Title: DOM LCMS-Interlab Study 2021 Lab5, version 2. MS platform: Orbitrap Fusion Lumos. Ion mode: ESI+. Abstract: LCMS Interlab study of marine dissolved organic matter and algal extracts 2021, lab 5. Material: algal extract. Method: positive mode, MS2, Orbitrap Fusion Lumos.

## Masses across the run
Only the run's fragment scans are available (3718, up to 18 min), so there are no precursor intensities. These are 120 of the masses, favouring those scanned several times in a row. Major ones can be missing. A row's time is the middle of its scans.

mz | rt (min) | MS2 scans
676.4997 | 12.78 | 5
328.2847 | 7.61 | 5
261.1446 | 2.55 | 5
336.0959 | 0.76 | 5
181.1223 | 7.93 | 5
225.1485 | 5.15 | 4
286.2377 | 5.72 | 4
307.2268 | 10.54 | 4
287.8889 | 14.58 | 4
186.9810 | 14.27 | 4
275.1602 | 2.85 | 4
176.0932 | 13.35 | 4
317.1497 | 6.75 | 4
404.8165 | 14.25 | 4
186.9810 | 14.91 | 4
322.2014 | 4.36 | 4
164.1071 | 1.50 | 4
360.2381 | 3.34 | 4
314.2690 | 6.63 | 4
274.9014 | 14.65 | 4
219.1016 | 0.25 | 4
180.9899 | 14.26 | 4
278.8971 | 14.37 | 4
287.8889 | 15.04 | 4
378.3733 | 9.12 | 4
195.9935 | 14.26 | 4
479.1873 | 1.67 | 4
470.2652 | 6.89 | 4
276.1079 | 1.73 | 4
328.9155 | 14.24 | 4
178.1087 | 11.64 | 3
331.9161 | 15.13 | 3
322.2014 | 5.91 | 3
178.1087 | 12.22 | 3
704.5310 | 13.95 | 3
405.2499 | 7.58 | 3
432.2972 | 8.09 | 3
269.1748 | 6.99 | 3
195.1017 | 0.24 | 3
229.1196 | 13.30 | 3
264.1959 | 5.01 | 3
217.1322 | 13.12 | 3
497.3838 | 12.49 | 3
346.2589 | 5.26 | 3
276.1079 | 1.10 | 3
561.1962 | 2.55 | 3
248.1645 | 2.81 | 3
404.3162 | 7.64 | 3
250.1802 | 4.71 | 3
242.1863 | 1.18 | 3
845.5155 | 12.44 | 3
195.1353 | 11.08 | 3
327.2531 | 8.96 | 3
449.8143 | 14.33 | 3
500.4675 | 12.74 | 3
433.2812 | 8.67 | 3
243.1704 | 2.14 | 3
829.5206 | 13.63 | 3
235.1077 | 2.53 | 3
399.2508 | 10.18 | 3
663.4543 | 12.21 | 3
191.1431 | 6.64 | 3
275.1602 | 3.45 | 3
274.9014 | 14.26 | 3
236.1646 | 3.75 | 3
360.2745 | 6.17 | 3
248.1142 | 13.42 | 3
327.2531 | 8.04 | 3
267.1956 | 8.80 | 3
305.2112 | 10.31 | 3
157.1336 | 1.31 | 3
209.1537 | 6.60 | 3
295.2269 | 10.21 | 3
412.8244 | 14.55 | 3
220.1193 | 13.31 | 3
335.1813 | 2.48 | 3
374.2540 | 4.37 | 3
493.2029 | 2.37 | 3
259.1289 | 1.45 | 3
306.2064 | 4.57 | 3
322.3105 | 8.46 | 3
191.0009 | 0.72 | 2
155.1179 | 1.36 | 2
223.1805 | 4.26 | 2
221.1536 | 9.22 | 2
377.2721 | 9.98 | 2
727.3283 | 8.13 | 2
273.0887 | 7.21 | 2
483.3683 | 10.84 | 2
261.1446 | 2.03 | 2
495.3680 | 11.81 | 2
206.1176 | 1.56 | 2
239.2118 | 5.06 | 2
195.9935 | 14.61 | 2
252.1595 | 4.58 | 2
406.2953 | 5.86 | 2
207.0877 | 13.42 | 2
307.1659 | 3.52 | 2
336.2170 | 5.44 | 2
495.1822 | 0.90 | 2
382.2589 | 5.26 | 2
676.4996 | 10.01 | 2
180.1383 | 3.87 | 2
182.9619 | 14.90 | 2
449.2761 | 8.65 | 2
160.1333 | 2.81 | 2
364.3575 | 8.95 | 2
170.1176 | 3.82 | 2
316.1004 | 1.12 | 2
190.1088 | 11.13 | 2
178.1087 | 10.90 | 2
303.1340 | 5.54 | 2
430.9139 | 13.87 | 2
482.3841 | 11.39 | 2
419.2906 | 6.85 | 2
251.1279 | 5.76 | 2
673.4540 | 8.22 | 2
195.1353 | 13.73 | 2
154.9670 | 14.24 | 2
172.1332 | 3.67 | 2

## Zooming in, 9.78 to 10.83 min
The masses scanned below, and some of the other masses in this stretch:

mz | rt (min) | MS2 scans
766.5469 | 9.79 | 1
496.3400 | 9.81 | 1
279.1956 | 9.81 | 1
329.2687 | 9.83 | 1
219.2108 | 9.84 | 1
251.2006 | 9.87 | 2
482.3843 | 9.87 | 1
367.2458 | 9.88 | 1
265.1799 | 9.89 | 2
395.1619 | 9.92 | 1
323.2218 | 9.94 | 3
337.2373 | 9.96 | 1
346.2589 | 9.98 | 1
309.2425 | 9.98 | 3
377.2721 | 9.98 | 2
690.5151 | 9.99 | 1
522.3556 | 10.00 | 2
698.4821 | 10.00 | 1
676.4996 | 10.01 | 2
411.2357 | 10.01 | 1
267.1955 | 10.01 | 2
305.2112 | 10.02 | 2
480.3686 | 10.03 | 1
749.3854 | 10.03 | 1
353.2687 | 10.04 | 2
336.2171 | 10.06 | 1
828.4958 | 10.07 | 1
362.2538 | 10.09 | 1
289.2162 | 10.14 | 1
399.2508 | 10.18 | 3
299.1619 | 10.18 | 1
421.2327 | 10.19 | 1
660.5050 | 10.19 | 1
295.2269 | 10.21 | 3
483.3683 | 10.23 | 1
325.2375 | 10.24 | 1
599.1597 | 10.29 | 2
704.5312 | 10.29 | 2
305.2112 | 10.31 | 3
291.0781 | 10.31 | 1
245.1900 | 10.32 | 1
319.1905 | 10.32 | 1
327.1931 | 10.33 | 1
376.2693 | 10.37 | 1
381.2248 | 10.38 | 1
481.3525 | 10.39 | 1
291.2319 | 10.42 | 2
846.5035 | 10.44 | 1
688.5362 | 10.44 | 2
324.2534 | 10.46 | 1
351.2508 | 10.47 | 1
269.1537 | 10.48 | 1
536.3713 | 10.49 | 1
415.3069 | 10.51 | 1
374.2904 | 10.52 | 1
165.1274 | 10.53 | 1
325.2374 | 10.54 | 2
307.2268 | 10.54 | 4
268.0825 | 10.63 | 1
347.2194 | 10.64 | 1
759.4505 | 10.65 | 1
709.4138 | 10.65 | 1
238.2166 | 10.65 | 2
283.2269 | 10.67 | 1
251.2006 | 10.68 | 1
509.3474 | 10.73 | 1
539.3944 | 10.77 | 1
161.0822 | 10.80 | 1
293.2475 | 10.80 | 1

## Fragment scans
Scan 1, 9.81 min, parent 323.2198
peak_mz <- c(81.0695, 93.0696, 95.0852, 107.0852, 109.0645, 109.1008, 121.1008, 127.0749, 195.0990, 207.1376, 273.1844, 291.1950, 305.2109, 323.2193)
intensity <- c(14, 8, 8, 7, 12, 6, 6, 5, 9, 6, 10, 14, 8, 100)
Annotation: By mass alone: 109.0645 C7H9O+, 107.0852 C8H11+, 95.0852 C7H11+, 93.0696 C7H9+, 81.0695 C6H9+.

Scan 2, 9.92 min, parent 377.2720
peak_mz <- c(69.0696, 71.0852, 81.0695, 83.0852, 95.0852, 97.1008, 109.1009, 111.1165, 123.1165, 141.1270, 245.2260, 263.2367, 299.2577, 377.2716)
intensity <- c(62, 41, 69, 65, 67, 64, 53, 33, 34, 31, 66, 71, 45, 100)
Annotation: Peaks explained: 263.2367 C18H31O+, 95.0852 C7H11+, 81.0695 C6H9+. Ion C20H41O4S+; neutral C20H40O4S, RDBE 1; structure open.

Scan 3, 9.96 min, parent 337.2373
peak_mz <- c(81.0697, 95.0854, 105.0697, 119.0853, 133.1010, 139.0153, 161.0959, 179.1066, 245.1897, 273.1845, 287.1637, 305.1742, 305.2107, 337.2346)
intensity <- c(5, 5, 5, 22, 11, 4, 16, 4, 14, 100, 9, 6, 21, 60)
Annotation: Fragment formulas: 305.2107 C19H29O3+, 273.1845 C18H25O2+, 161.0959 C11H13O+, 119.0853 C9H11+. Likely formula C20H32O4 ([M+H]+, ion C20H33O4+).

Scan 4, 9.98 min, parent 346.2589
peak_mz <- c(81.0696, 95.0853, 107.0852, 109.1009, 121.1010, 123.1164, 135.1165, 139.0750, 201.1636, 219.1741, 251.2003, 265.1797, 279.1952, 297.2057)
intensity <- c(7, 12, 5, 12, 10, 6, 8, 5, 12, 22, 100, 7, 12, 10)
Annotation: Fragments: 251.2003 C16H27O2+, 219.1741 C15H23O+. Likely formula C18H32O5 ([M+NH4]+, ion C18H36NO5+).

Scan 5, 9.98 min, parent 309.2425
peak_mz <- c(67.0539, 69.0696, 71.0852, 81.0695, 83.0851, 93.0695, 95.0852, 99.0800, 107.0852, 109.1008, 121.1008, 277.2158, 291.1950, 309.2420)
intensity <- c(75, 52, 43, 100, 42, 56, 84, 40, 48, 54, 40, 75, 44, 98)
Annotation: Precursor loses CH4O to 277.2158. Fragments: 277.2158 C18H29O2+, 95.0852 C7H11+, 81.0695 C6H9+, 67.0539 C5H7+. A weak lead: FA 18:3;O methyl ester, C19H32O3, [M+H]+.

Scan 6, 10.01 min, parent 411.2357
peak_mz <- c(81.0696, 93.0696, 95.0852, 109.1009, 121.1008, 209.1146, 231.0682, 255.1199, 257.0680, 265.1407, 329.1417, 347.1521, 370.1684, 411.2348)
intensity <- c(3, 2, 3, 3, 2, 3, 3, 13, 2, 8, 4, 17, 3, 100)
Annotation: By mass alone: 121.1008 C9H13+, 109.1009 C8H13+, 95.0852 C7H11+, 93.0696 C7H9+, 81.0696 C6H9+.

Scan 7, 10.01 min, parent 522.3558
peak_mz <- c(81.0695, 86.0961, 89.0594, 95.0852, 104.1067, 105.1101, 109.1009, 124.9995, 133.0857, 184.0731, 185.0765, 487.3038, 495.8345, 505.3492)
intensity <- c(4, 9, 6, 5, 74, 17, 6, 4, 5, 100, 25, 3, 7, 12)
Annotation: Fragments: 184.0731 C5H15NO4P+, 109.1009 C8H13+, 104.1067 C5H14NO+, 86.0961 C5H12N+. Lipid: LPC 18:1 (C26H52NO7P, [M+H]+).

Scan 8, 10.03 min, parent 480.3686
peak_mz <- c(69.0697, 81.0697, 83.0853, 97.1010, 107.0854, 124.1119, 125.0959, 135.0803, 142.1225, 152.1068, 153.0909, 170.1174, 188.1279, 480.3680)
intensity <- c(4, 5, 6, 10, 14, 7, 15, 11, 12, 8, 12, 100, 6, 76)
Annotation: Peaks explained: 170.1174 C9H16NO2+, 153.0909 C9H13O2+, 125.0959 C8H13O+, 107.0854 C8H11+. Composition C28H50NO5+; not identified further.

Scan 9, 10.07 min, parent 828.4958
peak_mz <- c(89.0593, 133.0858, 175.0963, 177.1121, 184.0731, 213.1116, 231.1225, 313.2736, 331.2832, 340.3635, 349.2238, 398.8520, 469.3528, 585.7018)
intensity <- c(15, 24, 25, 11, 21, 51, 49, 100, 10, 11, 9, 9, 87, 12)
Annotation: By mass alone: 133.0858 C6H13O3+, 89.0593 C4H9O2+. Possible markers: 133.0858 (polyethylene glycol unit), 89.0593 (polyethylene glycol unit).

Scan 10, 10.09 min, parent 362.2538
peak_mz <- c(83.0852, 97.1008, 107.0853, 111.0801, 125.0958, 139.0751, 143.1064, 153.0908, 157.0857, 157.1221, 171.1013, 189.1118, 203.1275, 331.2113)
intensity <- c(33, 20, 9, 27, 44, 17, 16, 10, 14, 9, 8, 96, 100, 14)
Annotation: Peaks explained: 203.1275 C10H19O4+, 189.1118 C9H17O4+, 125.0958 C8H13O+, 83.0852 C6H11+. Composition C18H36NO6+; not identified further. Class: Fatty Acyls.

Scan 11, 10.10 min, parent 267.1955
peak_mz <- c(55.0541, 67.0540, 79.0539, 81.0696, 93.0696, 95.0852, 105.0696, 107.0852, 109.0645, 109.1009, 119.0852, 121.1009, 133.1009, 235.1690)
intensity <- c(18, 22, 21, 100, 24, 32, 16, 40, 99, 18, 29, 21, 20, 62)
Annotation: Assigned product ions: 109.0645 C7H9O+, 81.0696 C6H9+. Composition C16H27O3+; not identified further.

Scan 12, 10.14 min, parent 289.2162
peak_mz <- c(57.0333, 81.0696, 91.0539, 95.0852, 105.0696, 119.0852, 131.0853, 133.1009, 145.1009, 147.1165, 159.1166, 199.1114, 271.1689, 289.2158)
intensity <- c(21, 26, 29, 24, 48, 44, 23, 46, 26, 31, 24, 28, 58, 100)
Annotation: Peaks explained: 147.1165 C11H15+, 133.1009 C10H13+, 119.0852 C9H11+, 105.0696 C8H9+, 91.0539 C7H7+, 81.0696 C6H9+. Composition C19H29O2+; not identified further.

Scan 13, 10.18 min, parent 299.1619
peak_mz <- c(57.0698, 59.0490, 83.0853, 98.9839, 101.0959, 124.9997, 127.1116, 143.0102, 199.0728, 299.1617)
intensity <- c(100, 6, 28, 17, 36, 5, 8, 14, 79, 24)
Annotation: Assigned ions: 199.0728 C6H16O5P+, 101.0959 C6H13O+, 83.0853 C6H11+, 57.0698 C4H9+. C12H27O6P, [M+H]+: Bis(2-butoxyethyl) hydrogen phosphate or an isomer (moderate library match). CCCCOCCOP(=O)(O)OCCOCCCC

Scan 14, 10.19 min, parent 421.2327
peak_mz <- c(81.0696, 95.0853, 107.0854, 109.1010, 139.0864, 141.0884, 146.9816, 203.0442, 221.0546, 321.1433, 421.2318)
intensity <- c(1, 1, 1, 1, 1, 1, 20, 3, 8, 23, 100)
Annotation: Fragment formulas: 321.1433 C12H27NaO6P+, 221.0546 C6H15NaO5P+, 203.0442 C6H13NaO4P+, 146.9816 C2H5NaO4P+. Likely formula C18H39O7P ([M+Na]+, ion C18H39NaO7P+). Class: Organic phosphoric acids and derivatives.
Chance of each structure for C18H39O7P [M+Na]+:
- Tri(butoxyethyl)phosphate, CCCCOCCOP(=O)(OCCOCCCC)OCCOCCCC: 0.17
- something else: 0.83

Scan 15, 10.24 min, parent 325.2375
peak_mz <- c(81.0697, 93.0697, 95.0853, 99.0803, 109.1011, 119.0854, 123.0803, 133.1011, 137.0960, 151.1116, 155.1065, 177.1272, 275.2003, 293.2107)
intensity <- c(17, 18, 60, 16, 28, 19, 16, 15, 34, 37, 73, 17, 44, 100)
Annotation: Peaks explained: 293.2107 C18H29O3+, 275.2003 C18H27O2+, 155.1065 C9H15O2+, 151.1116 C10H15O+, 137.0960 C9H13O+, 95.0853 C7H11+. Composition C19H33O4+; not identified further.

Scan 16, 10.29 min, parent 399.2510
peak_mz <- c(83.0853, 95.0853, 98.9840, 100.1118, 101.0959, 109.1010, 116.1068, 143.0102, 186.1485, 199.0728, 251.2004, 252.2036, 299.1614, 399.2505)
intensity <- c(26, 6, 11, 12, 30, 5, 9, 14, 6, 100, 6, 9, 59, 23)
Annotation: Appears at about the same time as scan 14, and together they fit one molecule, C18H39O7P, as [M+Na]+ there and [M+H]+ here. C18H39O7P, seen as [M+H]+; assigned to Tri(butoxyethyl)phosphate, CCCCOCCOP(=O)(OCCOCCCC)OCCOCCCC. Class: Organic phosphoric acids and derivatives.
Chance of each structure for C18H39O7P [M+H]+:
- Tri(butoxyethyl)phosphate, CCCCOCCOP(=O)(OCCOCCCC)OCCOCCCC: 0.91
- something else: 0.09

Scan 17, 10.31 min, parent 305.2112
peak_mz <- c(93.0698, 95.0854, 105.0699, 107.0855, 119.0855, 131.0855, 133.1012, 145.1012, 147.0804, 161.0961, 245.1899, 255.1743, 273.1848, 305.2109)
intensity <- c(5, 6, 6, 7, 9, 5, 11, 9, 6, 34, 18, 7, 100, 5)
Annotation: Assigned ions: 273.1848 C18H25O2+, 161.0961 C11H13O+. Composition C19H29O3+; not identified further.

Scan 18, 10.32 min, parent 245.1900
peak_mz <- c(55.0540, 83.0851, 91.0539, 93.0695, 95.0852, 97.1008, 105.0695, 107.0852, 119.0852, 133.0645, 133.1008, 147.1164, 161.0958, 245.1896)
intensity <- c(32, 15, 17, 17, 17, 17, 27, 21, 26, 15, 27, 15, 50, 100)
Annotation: Fragments: 161.0958 C11H13O+, 133.1008 C10H13+, 105.0695 C8H9+, 55.0540 C4H7+. Composition C17H25O+; not identified further.

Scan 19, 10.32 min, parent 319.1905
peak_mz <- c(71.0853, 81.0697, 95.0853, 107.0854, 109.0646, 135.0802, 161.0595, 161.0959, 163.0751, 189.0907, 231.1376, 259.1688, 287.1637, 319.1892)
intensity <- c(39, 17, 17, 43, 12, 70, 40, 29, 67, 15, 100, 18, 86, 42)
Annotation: Peaks explained: 287.1637 C18H23O3+, 231.1376 C15H19O2+, 163.0751 C10H11O2+, 161.0595 C10H9O2+, 135.0802 C9H11O+, 107.0854 C8H11+. Composition C19H27O4+; not identified further.

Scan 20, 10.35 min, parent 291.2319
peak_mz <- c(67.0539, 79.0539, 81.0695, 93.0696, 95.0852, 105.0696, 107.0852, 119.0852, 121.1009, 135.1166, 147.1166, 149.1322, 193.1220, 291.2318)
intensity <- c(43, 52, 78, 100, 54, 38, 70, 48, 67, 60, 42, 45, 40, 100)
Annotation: Fragments: 121.1009 C9H13+, 107.0852 C8H11+, 93.0696 C7H9+, 81.0695 C6H9+. Composition C19H31O2+; not identified further. Class: Fatty Acyls.

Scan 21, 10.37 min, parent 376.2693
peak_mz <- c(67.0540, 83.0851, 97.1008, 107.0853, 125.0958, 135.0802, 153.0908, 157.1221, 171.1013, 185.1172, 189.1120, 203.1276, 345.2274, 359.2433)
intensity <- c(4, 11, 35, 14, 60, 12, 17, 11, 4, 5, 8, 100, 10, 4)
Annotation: Assigned ions: 203.1276 C10H19O4+, 153.0908 C9H13O2+, 125.0958 C8H13O+, 97.1008 C7H13+. Composition C19H38NO6+; not identified further. Class: Fatty Acyls.

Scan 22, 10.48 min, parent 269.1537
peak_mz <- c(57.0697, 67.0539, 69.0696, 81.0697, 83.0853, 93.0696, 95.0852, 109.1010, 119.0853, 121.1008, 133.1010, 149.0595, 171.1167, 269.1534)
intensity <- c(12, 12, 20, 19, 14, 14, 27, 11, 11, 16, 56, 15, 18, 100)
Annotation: Assigned product ions: 171.1167 C13H15+, 133.1010 C10H13+, 121.1008 C9H13+, 95.0852 C7H11+, 81.0697 C6H9+, 69.0696 C5H9+. Composition C18H21O2+; not identified further.

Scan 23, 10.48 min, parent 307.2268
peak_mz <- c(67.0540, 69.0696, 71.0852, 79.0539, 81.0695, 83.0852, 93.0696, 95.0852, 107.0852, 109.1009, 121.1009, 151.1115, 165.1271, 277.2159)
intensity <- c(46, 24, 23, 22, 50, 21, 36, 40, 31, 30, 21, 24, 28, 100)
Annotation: Fragments: 277.2159 C18H29O2+, 107.0852 C8H11+, 95.0852 C7H11+, 93.0696 C7H9+, 81.0695 C6H9+, 67.0540 C5H7+. Composition C19H31O3+; not identified further.

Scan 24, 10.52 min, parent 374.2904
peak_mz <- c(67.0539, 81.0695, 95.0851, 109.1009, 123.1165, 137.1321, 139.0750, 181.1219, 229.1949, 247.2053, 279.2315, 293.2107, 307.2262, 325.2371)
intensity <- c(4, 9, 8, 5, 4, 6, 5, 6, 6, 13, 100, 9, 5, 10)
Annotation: Fragment formulas: 325.2371 C19H33O4+, 293.2107 C18H29O3+, 279.2315 C18H31O2+, 247.2053 C17H27O+, 95.0851 C7H11+, 81.0695 C6H9+. Composition C20H40NO5+; not identified further.

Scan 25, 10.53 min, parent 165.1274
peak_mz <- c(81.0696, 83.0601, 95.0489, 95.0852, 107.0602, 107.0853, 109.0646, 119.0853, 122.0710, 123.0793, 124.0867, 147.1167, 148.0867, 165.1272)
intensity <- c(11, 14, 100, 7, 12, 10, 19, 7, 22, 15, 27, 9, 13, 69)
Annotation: Assigned product ions: 123.0793 C8H11O+, 109.0646 C7H9O+, 95.0489 C6H7O+, 81.0696 C6H9+. Composition C11H17O+; not identified further.

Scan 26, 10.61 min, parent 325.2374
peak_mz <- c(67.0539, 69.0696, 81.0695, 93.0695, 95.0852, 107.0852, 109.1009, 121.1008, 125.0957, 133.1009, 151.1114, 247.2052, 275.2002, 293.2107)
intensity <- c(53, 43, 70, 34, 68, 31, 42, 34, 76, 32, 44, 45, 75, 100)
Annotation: Peaks explained: 293.2107 C18H29O3+, 275.2002 C18H27O2+, 125.0957 C8H13O+. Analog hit: FA 18:2;O3 | [M+H-H2O]+ | delta +14.0157 | +CH2. That gives C19H33O4+. The formula is firmer than the structure.

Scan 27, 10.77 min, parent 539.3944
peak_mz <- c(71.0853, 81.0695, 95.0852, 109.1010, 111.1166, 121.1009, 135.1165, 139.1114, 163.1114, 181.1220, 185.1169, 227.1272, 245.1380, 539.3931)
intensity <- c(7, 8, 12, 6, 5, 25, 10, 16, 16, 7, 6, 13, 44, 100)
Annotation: Assigned product ions: 245.1380 C12H21O5+, 121.1009 C9H13+. Tentative composition C31H55O7+.

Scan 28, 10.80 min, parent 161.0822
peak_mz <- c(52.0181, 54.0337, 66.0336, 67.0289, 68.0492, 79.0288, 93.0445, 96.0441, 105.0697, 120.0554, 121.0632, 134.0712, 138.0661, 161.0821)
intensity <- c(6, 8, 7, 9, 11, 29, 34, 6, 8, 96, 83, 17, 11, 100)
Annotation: Fragments: 134.0712 C7H8N3+, 120.0554 C6H6N3+, 93.0445 C5H5N2+, 79.0288 C4H3N2+, 68.0492 C4H6N+, 67.0289 C3H3N2+. Composition C8H9N4+; not identified further.

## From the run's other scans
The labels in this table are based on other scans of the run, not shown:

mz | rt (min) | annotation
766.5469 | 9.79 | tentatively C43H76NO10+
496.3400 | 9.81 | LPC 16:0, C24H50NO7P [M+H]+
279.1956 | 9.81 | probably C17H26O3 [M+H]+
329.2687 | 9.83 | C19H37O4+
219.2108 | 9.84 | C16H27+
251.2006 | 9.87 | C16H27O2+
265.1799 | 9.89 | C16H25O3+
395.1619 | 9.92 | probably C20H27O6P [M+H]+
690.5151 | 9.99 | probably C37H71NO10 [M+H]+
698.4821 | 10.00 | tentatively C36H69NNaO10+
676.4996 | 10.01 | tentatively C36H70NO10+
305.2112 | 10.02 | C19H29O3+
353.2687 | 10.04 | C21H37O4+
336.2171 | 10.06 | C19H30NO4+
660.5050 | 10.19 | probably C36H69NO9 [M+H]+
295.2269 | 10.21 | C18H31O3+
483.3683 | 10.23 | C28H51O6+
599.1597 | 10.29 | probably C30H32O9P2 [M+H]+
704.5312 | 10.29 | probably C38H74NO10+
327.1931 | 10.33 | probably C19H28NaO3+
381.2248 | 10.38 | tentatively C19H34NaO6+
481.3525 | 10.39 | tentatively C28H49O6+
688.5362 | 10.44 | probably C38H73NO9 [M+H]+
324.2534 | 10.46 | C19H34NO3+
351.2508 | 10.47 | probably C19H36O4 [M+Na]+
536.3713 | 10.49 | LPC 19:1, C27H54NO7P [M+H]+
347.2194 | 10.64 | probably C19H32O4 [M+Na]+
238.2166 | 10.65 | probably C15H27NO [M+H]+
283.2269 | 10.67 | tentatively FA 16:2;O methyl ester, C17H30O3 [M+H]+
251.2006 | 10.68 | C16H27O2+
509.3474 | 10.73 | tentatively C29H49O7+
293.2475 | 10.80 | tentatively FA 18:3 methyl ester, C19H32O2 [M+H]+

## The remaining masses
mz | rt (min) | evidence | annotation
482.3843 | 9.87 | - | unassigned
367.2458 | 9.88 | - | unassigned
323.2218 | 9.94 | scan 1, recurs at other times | unassigned (perhaps background, or a peak's tail)
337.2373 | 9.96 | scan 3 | probably C20H32O4 [M+H]+
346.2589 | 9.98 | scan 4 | probably C18H32O5 [M+NH4]+
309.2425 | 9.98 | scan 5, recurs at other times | tentatively FA 18:3;O methyl ester, C19H32O3 [M+H]+ (perhaps background, or a peak's tail)
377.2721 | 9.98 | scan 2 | C20H41O4S+
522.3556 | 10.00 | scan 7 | LPC 18:1, C26H52NO7P [M+H]+
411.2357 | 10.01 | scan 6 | unassigned
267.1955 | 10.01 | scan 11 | C16H27O3+
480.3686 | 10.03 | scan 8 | C28H50NO5+
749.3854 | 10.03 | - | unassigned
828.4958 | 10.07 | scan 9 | unassigned
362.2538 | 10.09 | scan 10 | C18H36NO6+
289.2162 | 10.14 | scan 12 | C19H29O2+
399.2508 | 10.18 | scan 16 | Tri(butoxyethyl)phosphate, C18H39O7P [M+H]+, usually a lab contaminant
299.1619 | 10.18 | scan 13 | tentatively Bis(2-butoxyethyl) hydrogen phosphate or an isomer, C12H27O6P [M+H]+, usually a lab contaminant
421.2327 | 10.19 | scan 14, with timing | probably [M+Na]+ of the molecule that gives 399.2508 (Tri(butoxyethyl)phosphate), usually a lab contaminant
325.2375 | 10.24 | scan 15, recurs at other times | C19H33O4+ (perhaps background, or a peak's tail)
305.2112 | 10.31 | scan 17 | C19H29O3+
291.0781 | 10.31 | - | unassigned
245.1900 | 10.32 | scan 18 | C17H25O+
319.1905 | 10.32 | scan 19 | C19H27O4+
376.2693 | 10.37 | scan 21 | C19H38NO6+
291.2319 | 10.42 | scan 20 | C19H31O2+
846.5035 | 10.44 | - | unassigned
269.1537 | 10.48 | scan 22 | C18H21O2+
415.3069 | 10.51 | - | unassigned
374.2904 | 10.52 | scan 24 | C20H40NO5+
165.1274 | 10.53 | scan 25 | C11H17O+
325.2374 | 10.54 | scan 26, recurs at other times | C19H33O4+ (perhaps background, or a peak's tail)
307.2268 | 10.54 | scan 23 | C19H31O3+
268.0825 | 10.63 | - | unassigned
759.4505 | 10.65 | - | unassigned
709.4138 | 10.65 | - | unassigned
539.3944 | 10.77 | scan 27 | tentatively C31H55O7+
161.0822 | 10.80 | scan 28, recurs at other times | C8H9N4+ (perhaps background, or a peak's tail)

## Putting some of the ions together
- At 10.18 min, 2 masses probably come from one molecule, Tri(butoxyethyl)phosphate (C18H39O7P), usually a lab contaminant: 399.2508 [M+H]+ and 421.2327 [M+Na]+.